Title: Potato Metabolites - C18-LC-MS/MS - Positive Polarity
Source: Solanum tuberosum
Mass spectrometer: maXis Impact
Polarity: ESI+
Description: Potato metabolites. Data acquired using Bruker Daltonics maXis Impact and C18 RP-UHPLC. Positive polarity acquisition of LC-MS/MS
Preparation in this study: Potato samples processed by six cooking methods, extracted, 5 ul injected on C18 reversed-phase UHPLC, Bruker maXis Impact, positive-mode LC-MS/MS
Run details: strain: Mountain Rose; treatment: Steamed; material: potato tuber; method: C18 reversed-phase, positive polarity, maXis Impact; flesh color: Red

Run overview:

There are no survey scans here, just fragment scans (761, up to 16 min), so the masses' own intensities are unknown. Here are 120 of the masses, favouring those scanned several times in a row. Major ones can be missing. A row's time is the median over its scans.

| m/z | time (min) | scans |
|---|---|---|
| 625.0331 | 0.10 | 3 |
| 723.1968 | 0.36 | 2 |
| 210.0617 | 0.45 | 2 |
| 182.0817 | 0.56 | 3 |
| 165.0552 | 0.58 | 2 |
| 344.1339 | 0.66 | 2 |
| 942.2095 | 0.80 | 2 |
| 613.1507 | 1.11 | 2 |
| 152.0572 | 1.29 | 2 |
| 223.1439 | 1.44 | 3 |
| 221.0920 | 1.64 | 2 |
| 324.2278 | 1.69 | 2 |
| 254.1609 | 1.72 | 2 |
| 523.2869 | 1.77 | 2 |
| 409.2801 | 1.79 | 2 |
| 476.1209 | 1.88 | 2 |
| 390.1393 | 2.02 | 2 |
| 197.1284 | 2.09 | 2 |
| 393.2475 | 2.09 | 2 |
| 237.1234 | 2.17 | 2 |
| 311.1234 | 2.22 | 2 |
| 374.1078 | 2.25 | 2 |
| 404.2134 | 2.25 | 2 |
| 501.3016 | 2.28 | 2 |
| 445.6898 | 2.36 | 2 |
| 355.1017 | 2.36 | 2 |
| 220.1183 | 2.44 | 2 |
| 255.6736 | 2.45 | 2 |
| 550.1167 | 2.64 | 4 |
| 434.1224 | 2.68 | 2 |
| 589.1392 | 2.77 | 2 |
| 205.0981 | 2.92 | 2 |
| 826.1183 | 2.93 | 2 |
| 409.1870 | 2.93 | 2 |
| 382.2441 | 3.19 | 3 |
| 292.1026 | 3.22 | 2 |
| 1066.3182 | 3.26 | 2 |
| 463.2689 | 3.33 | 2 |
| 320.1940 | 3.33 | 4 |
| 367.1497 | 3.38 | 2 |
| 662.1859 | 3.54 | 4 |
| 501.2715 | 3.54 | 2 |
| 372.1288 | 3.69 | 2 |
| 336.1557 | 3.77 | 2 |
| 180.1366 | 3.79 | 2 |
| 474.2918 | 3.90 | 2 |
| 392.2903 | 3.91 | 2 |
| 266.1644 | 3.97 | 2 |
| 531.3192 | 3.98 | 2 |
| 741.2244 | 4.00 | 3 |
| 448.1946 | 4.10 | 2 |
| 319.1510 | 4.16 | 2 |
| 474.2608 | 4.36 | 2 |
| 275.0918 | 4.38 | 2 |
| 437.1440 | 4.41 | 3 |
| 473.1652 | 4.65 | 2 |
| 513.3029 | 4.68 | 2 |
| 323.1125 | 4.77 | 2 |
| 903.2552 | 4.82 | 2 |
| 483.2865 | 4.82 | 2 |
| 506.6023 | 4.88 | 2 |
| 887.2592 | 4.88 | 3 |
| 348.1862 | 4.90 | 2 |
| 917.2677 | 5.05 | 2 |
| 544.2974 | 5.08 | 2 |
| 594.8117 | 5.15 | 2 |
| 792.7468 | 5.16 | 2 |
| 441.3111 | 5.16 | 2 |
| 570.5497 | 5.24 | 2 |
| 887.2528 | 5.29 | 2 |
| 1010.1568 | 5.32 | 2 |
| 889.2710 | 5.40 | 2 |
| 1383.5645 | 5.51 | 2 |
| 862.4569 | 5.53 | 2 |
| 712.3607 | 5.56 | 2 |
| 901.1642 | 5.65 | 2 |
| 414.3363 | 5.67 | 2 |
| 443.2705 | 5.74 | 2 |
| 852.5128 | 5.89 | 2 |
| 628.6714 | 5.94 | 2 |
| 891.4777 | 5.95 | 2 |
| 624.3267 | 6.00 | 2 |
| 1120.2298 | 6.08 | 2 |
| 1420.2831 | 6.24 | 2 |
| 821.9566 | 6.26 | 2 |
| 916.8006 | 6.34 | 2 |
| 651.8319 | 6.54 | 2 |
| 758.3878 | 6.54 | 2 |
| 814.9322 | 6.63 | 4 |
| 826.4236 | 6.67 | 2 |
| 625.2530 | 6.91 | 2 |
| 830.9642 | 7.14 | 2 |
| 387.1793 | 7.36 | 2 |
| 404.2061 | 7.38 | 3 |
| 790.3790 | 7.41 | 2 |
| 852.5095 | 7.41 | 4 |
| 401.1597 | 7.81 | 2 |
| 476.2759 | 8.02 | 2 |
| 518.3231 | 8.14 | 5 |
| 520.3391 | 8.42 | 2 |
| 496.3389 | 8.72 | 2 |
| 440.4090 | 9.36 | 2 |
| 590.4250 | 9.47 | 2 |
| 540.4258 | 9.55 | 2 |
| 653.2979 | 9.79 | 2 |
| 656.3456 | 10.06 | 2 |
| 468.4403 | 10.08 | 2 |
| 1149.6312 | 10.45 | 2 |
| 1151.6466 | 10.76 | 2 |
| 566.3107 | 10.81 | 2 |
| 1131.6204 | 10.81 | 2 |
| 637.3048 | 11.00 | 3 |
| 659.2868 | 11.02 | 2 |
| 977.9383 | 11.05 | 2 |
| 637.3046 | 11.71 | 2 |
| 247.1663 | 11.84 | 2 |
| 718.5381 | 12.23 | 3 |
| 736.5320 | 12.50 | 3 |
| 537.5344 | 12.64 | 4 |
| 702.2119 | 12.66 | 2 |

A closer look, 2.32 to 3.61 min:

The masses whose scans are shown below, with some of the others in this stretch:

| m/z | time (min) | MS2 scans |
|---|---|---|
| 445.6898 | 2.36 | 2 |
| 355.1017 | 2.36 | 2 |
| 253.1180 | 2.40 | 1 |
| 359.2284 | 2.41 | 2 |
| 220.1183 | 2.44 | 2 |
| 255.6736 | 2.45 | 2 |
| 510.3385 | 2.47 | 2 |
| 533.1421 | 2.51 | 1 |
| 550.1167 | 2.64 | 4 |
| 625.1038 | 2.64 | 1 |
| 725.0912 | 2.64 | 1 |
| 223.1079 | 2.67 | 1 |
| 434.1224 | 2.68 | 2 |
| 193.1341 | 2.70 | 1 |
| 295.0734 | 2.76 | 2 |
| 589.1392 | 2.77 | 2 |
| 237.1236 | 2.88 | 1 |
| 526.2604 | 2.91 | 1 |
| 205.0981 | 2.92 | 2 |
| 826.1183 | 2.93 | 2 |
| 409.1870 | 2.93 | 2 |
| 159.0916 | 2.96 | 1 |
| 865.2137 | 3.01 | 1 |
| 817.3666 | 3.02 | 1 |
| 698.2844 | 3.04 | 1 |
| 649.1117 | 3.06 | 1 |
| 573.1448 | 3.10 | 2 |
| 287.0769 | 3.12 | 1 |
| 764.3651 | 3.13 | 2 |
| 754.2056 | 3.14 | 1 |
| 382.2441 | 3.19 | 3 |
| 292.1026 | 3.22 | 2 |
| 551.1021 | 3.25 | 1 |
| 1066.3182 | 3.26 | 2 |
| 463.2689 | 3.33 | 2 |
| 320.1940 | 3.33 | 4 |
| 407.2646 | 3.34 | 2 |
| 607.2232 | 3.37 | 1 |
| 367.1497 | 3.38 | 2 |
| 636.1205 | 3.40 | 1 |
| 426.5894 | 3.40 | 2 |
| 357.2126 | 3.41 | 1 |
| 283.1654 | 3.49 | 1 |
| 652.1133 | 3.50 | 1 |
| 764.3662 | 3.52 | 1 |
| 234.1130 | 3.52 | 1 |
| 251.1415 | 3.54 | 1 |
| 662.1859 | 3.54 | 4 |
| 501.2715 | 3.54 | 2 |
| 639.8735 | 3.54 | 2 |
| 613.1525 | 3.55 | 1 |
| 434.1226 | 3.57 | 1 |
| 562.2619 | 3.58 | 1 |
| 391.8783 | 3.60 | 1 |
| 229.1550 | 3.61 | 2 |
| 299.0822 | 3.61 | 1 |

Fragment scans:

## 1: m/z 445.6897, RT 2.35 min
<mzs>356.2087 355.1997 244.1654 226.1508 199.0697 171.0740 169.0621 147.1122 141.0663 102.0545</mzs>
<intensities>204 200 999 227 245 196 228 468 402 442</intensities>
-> By mass alone: 147.1122 C6H15N2O2+, 102.0545 C4H8NO2+.

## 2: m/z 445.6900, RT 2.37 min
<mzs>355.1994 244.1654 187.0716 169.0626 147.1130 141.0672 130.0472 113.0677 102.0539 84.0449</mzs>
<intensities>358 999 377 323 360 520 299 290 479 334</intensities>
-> By mass alone: 102.0539 C4H8NO2+, 84.0449 C4H6NO+. Commonly read as 84.0449 (glutamate or glutamine fragment), though other structures fit.

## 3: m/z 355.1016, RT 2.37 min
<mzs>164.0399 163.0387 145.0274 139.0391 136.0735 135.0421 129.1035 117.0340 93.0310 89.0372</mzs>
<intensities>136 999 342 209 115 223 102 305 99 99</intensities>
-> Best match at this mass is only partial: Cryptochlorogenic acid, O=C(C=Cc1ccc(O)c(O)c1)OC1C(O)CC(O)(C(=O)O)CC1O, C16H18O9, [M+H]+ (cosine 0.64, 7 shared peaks).

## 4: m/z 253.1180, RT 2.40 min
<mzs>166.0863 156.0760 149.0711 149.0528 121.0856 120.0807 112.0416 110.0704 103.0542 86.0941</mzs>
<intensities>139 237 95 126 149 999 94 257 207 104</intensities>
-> Fragment formulas: 120.0807 C8H10N+, 103.0542 C8H7+. Likely formula C12H16N2O4 ([M+H]+, ion C12H17N2O4+). Estimated probability 0.80. Likely class: Carboxylic acids and derivatives.

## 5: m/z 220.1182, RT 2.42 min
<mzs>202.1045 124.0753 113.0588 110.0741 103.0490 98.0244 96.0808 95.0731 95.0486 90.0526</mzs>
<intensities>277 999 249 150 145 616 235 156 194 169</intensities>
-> Peaks explained: 124.0753 C7H10NO+, 113.0588 C6H9O2+, 98.0244 C4H4NO2+, 96.0808 C6H10N+. [M+H]+ of C9H17NO5; best candidate, uncertain: pantothenic acid, CC(C)(CO)C(O)C(=O)NCCC(=O)O. Estimated probability 0.56.
Candidates for C9H17NO5 [M+H]+, with the chance of each: 0.56 pantothenic acid, CC(C)(CO)C(O)C(=O)NCCC(=O)O; 0.03 3-[(2,4-dihydroxy-4-methylpentanoyl)amino]propanoic acid, CC(C)(O)CC(O)C(=O)NCCC(=O)O; 0.41 none of these

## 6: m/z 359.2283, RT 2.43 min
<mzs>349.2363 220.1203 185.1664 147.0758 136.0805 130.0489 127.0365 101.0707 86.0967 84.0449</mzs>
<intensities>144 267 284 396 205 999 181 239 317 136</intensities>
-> Likely formula C16H30N4O5 ([M+H]+, ion C16H31N4O5+). A better scan would help confirm this. Estimated probability 0.93.
Candidates for C16H30N4O5 [M+H]+, with the chance of each: 0.27 Val-Leu-Gln, CC(C)CC(NC(=O)C(N)C(C)C)C(=O)NC(CCC(N)=O)C(=O)O; 0.10 Val-Ile-Gln, CCC(C)C(NC(=O)C(N)C(C)C)C(=O)NC(CCC(N)=O)C(=O)O; 0.63 none of these

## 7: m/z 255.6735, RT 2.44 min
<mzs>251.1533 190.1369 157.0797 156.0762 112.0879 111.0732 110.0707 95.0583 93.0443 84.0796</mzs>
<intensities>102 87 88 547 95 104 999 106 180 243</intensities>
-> Unknown.

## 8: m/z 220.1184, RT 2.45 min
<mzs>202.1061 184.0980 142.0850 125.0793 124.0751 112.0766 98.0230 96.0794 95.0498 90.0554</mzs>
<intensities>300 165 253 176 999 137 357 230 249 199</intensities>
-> The ion is C9H18NO5+. Estimated probability 1.00.

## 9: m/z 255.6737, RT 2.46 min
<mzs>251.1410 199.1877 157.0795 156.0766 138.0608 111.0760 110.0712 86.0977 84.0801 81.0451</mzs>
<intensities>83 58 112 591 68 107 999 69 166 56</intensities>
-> Unassigned.

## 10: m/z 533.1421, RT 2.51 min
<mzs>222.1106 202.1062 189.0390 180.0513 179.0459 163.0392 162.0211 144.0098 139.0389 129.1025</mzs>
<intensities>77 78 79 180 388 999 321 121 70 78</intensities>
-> Unassigned.

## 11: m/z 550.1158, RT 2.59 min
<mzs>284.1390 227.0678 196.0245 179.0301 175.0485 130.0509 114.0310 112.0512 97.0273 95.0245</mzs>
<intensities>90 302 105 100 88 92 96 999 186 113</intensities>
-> Tentatively Nc1ccn(C2OC(COP(=O)(O)OC3C(O)C(CO)OC3n3ccc(=O)[nH]c3=O)C(O)C2O)c(=O)n1 or a related isomer (C18H24N5O13P, [M+H]+). Estimated probability 0.50. Likely class: Pyrimidine nucleotides. A better scan would help confirm this.

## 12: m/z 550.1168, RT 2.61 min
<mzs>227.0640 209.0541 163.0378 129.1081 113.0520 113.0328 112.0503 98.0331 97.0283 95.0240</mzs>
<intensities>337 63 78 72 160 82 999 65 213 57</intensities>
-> Ion formula probably C18H25N5O13P+. Estimated probability 0.58.
Candidates for C18H24N5O13P [M+H]+, with the chance of each: 0.32 Nc1ccn(C2OC(CO)C(OP(=O)(O)OCC3OC(n4ccc(=O)[nH]c4=O)C(O)C3O)C2O)c(=O)n1; 0.06 Nc1ccn(C2OC(COP(=O)(O)OC3C(CO)OC(n4ccc(=O)[nH]c4=O)C3O)C(O)C2O)c(=O)n1; 0.06 Nc1ccn(C2OC(COP(=O)(O)OC3C(O)C(CO)OC3n3ccc(=O)[nH]c3=O)C(O)C2O)c(=O)n1; 0.04 Nc1ccn(C2OC(CC3(CO)OC(n4ccc(=O)[nH]c4=O)C(O)C3OP(=O)(O)O)C(O)C2O)c(=O)n1; 0.04 Nc1ccn(C2OC(CO)C(C(OP(=O)(O)O)C3OC(n4ccc(=O)[nH]c4=O)C(O)C3O)C2O)c(=O)n1; 0.48 none of these

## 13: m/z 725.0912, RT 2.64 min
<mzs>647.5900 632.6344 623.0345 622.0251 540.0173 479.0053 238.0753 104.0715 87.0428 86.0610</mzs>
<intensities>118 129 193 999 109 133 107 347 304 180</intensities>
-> By mass alone: 104.0715 C4H10NO2+, 86.0610 C4H8NO+.

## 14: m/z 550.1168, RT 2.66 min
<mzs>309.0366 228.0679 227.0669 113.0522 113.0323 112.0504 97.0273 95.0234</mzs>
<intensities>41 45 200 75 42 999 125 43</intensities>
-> Tentatively Nc1ccn(C2OC(COP(=O)(O)OC3C(O)C(CO)OC3n3ccc(=O)[nH]c3=O)C(O)C2O)c(=O)n1 or a related isomer (C18H24N5O13P, [M+H]+). Estimated probability 0.52.

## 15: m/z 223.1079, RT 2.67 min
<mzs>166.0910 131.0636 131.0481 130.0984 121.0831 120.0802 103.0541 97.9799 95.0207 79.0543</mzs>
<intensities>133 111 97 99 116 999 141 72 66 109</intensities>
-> Fragment formulas: 120.0802 C8H10N+, 103.0541 C8H7+, 79.0543 C6H7+. Likely formula C11H14N2O3 ([M+H]+, ion C11H15N2O3+). Estimated probability 0.95.
Candidates for C11H14N2O3 [M+H]+, with the chance of each: 0.26 Glycyl-phenylalanine, NCC(=O)NC(Cc1ccccc1)C(=O)O; 0.04 2-(methylcarbamoylamino)-3-phenylpropanoic acid, CNC(=O)NC(Cc1ccccc1)C(=O)O; 0.70 none of these

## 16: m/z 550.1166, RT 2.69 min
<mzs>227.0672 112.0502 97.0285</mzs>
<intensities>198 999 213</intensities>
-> Tentatively Nc1ccn(C2OC(COP(=O)(O)OC3C(O)C(CO)OC3n3ccc(=O)[nH]c3=O)C(O)C2O)c(=O)n1 or a related isomer (C18H24N5O13P, [M+H]+). Estimated probability 0.52.

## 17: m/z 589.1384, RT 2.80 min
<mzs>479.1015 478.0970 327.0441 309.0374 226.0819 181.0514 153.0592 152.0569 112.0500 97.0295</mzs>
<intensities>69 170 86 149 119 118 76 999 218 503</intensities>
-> Tentatively Nc1ccn(C2OC(COP(=O)(O)OC3C(CO)OC(n4cnc5c(=O)[nH]c(N)nc54)C3O)C(O)C2O)c(=O)n1 or a related isomer (C19H25N8O12P, [M+H]+). Estimated probability 0.52.
Candidates for C19H25N8O12P [M+H]+, with the chance of each: 0.14 Nc1ccn(C2OC(COP(=O)(O)OC3C(CO)OC(n4cnc5c(=O)[nH]c(N)nc54)C3O)C(O)C2O)c(=O)n1; 0.12 N=c1ccn(C2OC(CO)C(O)C2OP(=O)(O)OCC2OC(n3cnc4c(O)nc(=N)[nH]c43)C(O)C2O)c(O)n1; 0.06 Nc1ccn(C2OC(CO)C(OP(=O)(O)OCC3OC(n4cnc5c(=O)[nH]c(N)nc54)C(O)C3O)C2O)c(=O)n1; 0.68 none of these

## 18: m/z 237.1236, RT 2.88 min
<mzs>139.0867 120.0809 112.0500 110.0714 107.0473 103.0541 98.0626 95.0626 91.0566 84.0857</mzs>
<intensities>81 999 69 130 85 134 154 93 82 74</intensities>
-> Likely formula C12H16N2O3 ([M+H]+, ion C12H17N2O3+). Estimated probability 0.79.
Candidates for C12H16N2O3 [M+H]+, with the chance of each: 0.15 beta-Ala-Phe, NCCC(=O)NC(Cc1ccccc1)C(=O)O; 0.85 none of these

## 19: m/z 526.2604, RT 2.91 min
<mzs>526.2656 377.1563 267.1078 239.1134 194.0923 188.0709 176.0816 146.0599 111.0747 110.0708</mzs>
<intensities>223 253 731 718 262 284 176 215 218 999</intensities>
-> Likely formula C22H35N7O8 ([M+H]+, ion C22H36N7O8+). Estimated probability 0.88.
Candidates for C22H35N7O8 [M+H]+, with the chance of each: 0.09 CC(C)CC(NC(=O)C(CCC(N)=O)NC(=O)C(CCC(=O)O)NC(=O)C(N)Cc1cnc[nH]1)C(=O)O (in silico); 0.05 CCC(C)C(NC(=O)C(CCC(N)=O)NC(=O)C(CCC(=O)O)NC(=O)C(N)Cc1cnc[nH]1)C(=O)O (in silico); 0.86 none of these

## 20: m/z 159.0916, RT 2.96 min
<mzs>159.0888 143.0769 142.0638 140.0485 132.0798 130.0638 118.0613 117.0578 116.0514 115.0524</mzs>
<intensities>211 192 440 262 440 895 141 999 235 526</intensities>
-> Losses from the precursor: HCN to 132.0798. Ion formula probably C10H11N2+. Possibly formed in the source.

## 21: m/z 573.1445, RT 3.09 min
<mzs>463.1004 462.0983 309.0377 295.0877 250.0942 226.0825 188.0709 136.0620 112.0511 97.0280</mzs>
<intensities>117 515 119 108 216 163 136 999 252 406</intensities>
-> Likely formula C19H25N8O11P ([M+H]+, ion C19H26N8O11P+). Estimated probability 0.93.
Candidates for C19H25N8O11P [M+H]+, with the chance of each: 0.17 Nc1ccn(C2OC(COP(=O)(O)OC3C(CO)OC(n4cnc5c(N)ncnc54)C3O)C(O)C2O)c(=O)n1; 0.15 Nc1ccn(C2OC(COP(=O)(O)OC3C(O)C(CO)OC3n3cnc4c(N)ncnc43)C(O)C2O)c(=O)n1; 0.13 Nc1ccn(C2OC(CO)C(O)C2OP(=O)(O)OCC2OC(n3cnc4c(N)ncnc43)C(O)C2O)c(=O)n1; 0.05 CpA, Nc1ccn(C2OC(CO)C(OP(=O)(O)OCC3OC(n4cnc5c(N)ncnc54)C(O)C3O)C2O)c(=O)n1; 0.50 none of these

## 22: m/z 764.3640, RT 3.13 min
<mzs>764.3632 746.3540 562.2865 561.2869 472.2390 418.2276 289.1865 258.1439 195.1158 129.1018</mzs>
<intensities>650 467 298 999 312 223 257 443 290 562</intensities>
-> Losses from the precursor: H2O to 746.3540, C8H13NO5 to 561.2869. Tentatively CC(=O)NC1C(O)OC(CO)C(O)C1OC(C)C(=O)NC(C)C(=O)NC(CCC(=O)NC(CCCCN)C(=O)NC(C)C(=O)NC(C)C(=O)O)C(=O)O or a related isomer (C31H53N7O15, [M+H]+). Estimated probability 0.58.

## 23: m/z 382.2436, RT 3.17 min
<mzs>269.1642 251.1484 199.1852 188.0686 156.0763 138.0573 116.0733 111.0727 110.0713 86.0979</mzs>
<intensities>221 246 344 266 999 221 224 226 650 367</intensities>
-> Tentatively CCC(C)C(NC(=O)C(N)CC(C)C)C(=O)NC(Cc1cnc[nH]1)C(=O)O or a related isomer (C18H31N5O4, [M+H]+). A better scan would help confirm this. Estimated probability 0.51.

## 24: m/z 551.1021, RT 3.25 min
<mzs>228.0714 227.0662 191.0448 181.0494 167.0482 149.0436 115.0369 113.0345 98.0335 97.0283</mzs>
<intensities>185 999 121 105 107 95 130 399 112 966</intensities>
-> Ion formula probably C18H24N4O14P+. Estimated probability 0.61. Likely class: Pyrimidine nucleotides.
Candidates for C18H23N4O14P [M+H]+, with the chance of each: 0.39 Uridylyl-(3',5')-uridine, O=c1ccn(C2OC(COP(=O)(O)OC3C(CO)OC(n4ccc(=O)[nH]c4=O)C3O)C(O)C2O)c(=O)[nH]1; 0.08 O=c1ccn(C2OC(COP(=O)(O)OC3C(O)C(CO)OC3n3ccc(=O)[nH]c3=O)C(O)C2O)c(=O)[nH]1; 0.06 O=c1ccn(C2OC(COP(=O)(O)OCC3OC(n4ccc(=O)[nH]c4=O)C(O)C3O)C(O)C2O)c(=O)[nH]1; 0.47 none of these

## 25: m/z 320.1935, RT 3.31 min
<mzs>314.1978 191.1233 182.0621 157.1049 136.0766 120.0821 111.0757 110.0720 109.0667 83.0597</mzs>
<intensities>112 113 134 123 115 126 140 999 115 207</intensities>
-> By mass alone: 136.0766 C8H10NO+, 120.0821 C8H10N+.

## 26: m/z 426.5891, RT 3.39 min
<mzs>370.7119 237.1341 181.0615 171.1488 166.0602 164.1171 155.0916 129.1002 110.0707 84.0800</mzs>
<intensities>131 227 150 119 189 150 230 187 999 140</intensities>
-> By mass alone: 84.0800 C5H10N+.

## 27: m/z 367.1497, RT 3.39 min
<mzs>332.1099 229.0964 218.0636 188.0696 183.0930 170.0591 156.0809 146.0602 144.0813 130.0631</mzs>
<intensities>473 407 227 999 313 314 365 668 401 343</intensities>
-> Fragments: 229.0964 C13H13N2O2+, 188.0696 C11H10NO2+, 146.0602 C9H8NO+. [M+H]+ of C17H22N2O7; best candidate, uncertain: 1-beta-D-Glucopyranosyl-L-tryptophan, NC(Cc1cn(C2OC(CO)C(O)C(O)C2O)c2ccccc12)C(=O)O. Estimated probability 0.69. Likely class: Nucleoside and nucleotide analogues.
Candidates for C17H22N2O7 [M+H]+, with the chance of each: 0.69 1-beta-D-Glucopyranosyl-L-tryptophan, NC(Cc1cn(C2OC(CO)C(O)C(O)C2O)c2ccccc12)C(=O)O; 0.09 Tryptophan 2-C-mannoside, NC(Cc1c(C2OC(CO)C(O)C(O)C2O)[nH]c2ccccc12)C(=O)O; 0.22 none of these

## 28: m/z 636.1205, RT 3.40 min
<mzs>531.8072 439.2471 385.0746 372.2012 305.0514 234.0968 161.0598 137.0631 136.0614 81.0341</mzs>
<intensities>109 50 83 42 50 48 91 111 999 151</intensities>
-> Likely formula C20H27N7O13P2 ([M+H]+, ion C20H28N7O13P2+). Estimated probability 0.74.
Candidates for C20H27N7O13P2 [M+H]+, with the chance of each: 0.43 Cc1cn(C2CC(O)C(COP(=O)(O)OC3CC(n4cnc5c(N)ncnc54)OC3COP(=O)(O)O)O2)c(=O)[nH]c1=O; 0.04 Cc1cn(C2CC(OP(=O)(O)OCC3OC(n4cnc5c(N)ncnc54)CC3O)C(COP(=O)(O)O)O2)c(=O)[nH]c1=O; 0.53 none of these

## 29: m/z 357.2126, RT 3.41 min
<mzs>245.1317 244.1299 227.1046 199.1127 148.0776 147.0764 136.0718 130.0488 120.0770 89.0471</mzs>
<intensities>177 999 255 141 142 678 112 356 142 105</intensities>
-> Ion formula probably C16H29N4O5+. A better scan would help confirm this. Estimated probability 0.61.
Candidates for C16H28N4O5 [M+H]+, with the chance of each: 0.21 Ile-Pro-Gln, CCC(C)C(N)C(=O)N1CCCC1C(=O)NC(CCC(N)=O)C(=O)O; 0.11 Leu-Pro-Gln, CC(C)CC(N)C(=O)N1CCCC1C(=O)NC(CCC(N)=O)C(=O)O; 0.68 none of these

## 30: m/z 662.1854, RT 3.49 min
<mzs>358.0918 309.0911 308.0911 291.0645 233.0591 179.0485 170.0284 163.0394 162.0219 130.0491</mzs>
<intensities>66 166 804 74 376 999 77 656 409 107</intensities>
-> Likely formula C26H35N3O15S ([M+H]+, ion C26H36N3O15S+). Estimated probability 0.89. Likely class: Carboxylic acids and derivatives.

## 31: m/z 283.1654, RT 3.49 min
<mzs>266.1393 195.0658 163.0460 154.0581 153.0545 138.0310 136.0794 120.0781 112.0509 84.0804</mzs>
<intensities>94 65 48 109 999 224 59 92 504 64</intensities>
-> Fragments: 266.1393 C14H20NO4+, 153.0545 C8H9O3+. Ion formula probably C14H23N2O4+. Estimated probability 0.59.

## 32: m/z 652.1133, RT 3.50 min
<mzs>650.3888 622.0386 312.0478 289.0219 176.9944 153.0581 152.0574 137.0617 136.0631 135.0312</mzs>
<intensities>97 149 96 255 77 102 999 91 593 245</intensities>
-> Ion formula probably C20H28N7O14P2+. A better scan would help confirm this. Estimated probability 0.59.
Candidates for C20H27N7O14P2 [M+H]+, with the chance of each: 0.21 Cc1cn(C2CC(O)C(COP(=O)(O)OC3CC(n4cnc5c(=O)[nH]c(N)nc54)OC3COP(=O)(O)O)O2)c(=O)[nH]c1=O; 0.03 Cc1cn(C2CC(OP(=O)(O)OCC3OC(n4cnc5c(=O)[nH]c(N)nc54)CC3O)C(COP(=O)(O)O)O2)c(=O)[nH]c1=O; 0.03 Cc1cn(C2CC(OP(=O)(O)OCC3OC(n4cnc5c(=O)[nH]c(N)nc54)CC3OP(=O)(O)O)C(CO)O2)c(=O)[nH]c1=O; 0.73 none of these

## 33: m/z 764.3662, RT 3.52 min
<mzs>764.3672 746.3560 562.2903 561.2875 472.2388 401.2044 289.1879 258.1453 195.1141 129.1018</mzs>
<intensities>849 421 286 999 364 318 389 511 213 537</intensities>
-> Losses from the precursor: H2O to 746.3560, C8H13NO5 to 561.2875. Tentatively CC(=O)NC1C(O)OC(CO)C(O)C1OC(C)C(=O)NC(C)C(=O)NC(CCC(=O)NC(CCCCN)C(=O)NC(C)C(=O)NC(C)C(=O)O)C(=O)O or a related isomer (C31H53N7O15, [M+H]+). Estimated probability 0.61.

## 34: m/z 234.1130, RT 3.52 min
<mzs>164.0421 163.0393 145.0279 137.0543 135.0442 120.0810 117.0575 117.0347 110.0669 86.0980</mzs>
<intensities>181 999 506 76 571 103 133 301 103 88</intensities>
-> Likely formula C13H15NO3 ([M+H]+, ion C13H16NO3+). Estimated probability 0.82. Likely class: Cinnamic acids and derivatives.
Candidates for C13H15NO3 [M+H]+, with the chance of each: 0.49 3-(3,4-dihydroxyphenyl)-1-pyrrolidin-1-ylprop-2-en-1-one, O=C(C=Cc1ccc(O)c(O)c1)N1CCCC1; 0.51 none of these

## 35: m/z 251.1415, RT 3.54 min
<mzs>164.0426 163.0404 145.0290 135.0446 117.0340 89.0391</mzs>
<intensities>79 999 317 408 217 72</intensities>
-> Peaks explained: 135.0446 C8H7O2+, 117.0340 C8H5O+, 89.0391 C7H5+. [M+H]+ of C13H18N2O3, probably Caffeoyl putrescin, NCCCCNC(=O)C=Cc1ccc(O)c(O)c1.

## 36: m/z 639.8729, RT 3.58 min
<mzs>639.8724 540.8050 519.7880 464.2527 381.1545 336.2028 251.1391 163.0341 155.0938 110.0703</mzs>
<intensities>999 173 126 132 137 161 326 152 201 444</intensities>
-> No annotation.

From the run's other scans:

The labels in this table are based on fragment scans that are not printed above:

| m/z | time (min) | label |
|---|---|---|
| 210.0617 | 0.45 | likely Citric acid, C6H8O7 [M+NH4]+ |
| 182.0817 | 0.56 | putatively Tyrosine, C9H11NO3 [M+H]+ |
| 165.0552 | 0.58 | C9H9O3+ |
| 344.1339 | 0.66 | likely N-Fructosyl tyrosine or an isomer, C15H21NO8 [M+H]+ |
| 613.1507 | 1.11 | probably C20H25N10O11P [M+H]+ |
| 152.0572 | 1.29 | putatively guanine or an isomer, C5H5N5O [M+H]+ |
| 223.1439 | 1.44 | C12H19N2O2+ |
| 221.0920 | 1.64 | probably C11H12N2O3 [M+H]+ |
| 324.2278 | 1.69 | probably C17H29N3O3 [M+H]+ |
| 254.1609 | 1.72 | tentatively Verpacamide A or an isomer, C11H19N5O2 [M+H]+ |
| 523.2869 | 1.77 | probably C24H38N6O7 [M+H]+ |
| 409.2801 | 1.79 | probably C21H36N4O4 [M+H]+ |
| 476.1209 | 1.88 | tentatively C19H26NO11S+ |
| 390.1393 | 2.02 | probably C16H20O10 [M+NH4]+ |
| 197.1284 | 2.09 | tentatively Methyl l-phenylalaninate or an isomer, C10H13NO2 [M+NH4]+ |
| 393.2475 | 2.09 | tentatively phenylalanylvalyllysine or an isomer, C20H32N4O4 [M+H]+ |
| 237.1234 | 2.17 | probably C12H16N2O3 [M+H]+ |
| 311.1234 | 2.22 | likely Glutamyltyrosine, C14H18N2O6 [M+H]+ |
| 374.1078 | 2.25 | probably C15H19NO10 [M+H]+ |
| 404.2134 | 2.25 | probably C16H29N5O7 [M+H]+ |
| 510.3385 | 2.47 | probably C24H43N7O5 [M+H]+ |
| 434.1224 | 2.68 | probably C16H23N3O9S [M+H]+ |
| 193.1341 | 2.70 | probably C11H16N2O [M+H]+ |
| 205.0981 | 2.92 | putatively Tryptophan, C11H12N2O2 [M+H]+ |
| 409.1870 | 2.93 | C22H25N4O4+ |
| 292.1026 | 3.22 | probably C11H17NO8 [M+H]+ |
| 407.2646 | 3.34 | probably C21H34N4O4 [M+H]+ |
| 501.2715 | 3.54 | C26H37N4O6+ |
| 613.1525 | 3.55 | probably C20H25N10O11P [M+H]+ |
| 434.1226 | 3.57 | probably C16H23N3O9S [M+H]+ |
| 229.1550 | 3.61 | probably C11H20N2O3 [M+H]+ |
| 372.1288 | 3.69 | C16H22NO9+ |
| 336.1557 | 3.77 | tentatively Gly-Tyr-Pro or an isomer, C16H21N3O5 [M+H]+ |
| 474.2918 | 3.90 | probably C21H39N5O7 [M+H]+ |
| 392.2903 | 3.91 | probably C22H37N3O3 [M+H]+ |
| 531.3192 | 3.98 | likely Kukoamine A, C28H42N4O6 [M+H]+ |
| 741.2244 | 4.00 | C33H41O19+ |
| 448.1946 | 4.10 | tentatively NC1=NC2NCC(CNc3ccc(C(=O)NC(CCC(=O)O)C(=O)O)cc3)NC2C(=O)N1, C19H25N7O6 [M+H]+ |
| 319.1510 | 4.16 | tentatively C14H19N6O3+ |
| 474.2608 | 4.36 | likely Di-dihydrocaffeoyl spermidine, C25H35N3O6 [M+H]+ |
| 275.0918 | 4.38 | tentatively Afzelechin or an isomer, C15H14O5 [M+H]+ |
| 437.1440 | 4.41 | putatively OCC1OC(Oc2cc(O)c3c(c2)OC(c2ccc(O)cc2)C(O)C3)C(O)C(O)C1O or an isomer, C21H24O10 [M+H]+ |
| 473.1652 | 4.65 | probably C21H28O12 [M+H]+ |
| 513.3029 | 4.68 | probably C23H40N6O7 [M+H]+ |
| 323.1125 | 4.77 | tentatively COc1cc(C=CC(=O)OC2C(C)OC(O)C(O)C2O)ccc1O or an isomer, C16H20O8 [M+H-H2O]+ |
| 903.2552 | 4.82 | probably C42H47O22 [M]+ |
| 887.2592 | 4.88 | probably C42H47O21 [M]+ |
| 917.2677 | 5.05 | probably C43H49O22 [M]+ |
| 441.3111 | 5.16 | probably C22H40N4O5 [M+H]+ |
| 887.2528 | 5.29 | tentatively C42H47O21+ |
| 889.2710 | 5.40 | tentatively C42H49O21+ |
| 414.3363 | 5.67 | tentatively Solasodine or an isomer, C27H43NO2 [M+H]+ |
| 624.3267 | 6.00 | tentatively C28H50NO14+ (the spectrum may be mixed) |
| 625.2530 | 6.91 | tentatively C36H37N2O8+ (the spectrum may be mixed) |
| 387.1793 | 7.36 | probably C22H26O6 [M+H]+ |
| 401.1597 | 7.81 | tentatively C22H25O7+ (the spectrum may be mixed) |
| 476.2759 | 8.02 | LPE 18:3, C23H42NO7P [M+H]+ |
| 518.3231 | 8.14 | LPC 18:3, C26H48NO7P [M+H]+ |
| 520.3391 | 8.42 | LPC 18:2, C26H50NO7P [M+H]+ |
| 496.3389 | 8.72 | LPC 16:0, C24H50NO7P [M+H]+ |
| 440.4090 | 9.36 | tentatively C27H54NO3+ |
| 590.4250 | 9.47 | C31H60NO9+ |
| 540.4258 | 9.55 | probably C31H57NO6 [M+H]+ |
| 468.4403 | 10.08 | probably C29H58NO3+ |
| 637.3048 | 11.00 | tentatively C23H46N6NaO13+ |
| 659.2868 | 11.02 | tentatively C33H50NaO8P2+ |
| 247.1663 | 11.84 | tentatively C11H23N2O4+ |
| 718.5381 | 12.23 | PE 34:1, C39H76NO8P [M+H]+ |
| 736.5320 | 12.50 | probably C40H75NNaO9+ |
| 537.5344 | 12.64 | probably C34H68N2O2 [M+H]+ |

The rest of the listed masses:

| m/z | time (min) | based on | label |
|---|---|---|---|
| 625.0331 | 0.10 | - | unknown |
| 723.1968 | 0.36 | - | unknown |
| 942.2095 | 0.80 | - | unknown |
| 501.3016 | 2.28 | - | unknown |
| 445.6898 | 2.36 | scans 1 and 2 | unknown |
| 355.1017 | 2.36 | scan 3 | unknown |
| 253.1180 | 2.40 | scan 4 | probably C12H16N2O4 [M+H]+ |
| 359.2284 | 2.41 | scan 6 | probably C16H30N4O5 [M+H]+ |
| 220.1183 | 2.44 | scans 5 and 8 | tentatively pantothenic acid, C9H17NO5 [M+H]+ |
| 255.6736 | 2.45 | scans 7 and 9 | unknown |
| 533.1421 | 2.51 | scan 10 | unknown |
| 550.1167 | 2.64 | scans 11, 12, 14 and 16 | tentatively Nc1ccn(C2OC(COP(=O)(O)OC3C(O)C(CO)OC3n3ccc(=O)[nH]c3=O)C(O)C2O)c(=O)n1 or an isomer, C18H24N5O13P [M+H]+ |
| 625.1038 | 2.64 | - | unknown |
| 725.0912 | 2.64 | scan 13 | unknown |
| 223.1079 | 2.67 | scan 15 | probably C11H14N2O3 [M+H]+ |
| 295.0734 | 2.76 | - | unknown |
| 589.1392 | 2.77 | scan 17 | tentatively Nc1ccn(C2OC(COP(=O)(O)OC3C(CO)OC(n4cnc5c(=O)[nH]c(N)nc54)C3O)C(O)C2O)c(=O)n1 or an isomer, C19H25N8O12P [M+H]+ |
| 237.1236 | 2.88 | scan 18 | probably C12H16N2O3 [M+H]+ |
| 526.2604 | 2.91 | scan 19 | probably C22H35N7O8 [M+H]+ |
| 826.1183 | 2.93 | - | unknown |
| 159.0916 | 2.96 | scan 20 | tentatively C10H11N2+ |
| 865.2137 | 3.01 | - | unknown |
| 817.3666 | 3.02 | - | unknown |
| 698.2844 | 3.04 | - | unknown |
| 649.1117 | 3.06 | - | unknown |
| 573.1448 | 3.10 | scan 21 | probably C19H25N8O11P [M+H]+ |
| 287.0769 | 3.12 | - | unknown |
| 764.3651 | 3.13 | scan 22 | tentatively CC(=O)NC1C(O)OC(CO)C(O)C1OC(C)C(=O)NC(C)C(=O)NC(CCC(=O)NC(CCCCN)C(=O)NC(C)C(=O)NC(C)C(=O)O)C(=O)O or an isomer, C31H53N7O15 [M+H]+ |
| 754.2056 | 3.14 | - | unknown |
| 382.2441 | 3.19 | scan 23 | tentatively CCC(C)C(NC(=O)C(N)CC(C)C)C(=O)NC(Cc1cnc[nH]1)C(=O)O or an isomer, C18H31N5O4 [M+H]+ |
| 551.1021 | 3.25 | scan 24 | tentatively C18H24N4O14P+ |
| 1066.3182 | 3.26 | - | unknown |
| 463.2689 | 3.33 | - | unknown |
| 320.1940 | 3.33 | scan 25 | unknown |
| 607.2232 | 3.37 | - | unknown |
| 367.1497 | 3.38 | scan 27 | tentatively 1-beta-D-Glucopyranosyl-L-tryptophan, C17H22N2O7 [M+H]+ |
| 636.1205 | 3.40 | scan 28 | probably C20H27N7O13P2 [M+H]+ |
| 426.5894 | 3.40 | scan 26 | unknown |
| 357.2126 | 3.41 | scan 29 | tentatively C16H29N4O5+ |
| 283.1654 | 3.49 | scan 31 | tentatively C14H23N2O4+ |
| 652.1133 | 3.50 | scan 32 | tentatively C20H28N7O14P2+ |
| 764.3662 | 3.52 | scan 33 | tentatively CC(=O)NC1C(O)OC(CO)C(O)C1OC(C)C(=O)NC(C)C(=O)NC(CCC(=O)NC(CCCCN)C(=O)NC(C)C(=O)NC(C)C(=O)O)C(=O)O or an isomer, C31H53N7O15 [M+H]+ |
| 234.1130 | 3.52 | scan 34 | probably C13H15NO3 [M+H]+ |
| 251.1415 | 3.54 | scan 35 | likely Caffeoyl putrescin, C13H18N2O3 [M+H]+ |
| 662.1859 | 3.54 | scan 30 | probably C26H35N3O15S [M+H]+ |
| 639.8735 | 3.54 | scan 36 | unknown |
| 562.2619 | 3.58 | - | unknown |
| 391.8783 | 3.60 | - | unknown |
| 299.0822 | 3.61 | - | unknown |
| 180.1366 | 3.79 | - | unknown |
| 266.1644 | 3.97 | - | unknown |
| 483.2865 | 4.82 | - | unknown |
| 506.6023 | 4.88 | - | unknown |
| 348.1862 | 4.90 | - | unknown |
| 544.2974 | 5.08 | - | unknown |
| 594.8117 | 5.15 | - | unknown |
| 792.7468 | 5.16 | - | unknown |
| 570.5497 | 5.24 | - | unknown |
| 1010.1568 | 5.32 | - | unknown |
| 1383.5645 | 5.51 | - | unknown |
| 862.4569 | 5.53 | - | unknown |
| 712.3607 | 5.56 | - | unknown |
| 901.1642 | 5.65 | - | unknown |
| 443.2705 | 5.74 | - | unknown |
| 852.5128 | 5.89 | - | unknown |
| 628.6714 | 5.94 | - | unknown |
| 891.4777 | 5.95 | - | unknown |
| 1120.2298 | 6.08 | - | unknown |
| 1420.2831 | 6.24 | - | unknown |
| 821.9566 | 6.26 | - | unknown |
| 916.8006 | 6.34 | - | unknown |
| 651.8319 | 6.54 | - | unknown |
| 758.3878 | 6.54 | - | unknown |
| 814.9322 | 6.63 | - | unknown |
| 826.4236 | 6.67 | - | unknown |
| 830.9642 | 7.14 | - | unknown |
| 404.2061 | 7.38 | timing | probably [M+NH4]+ of the molecule that gives 387.1793 (C22H26O6) |
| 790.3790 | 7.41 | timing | probably [2M+NH4]+ of the molecule that gives 387.1793 (C22H26O6) |
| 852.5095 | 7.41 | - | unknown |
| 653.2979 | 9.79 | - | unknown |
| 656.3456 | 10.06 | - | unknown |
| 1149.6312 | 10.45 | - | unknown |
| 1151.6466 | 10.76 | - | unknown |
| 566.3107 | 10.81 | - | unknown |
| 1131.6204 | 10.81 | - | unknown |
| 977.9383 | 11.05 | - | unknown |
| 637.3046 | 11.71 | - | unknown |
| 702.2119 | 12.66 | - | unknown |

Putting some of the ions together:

- At 7.36 min, 3 masses probably come from one molecule, C22H26O6: 387.1793 [M+H]+, 404.2061 [M+NH4]+ and 790.3790 [2M+NH4]+.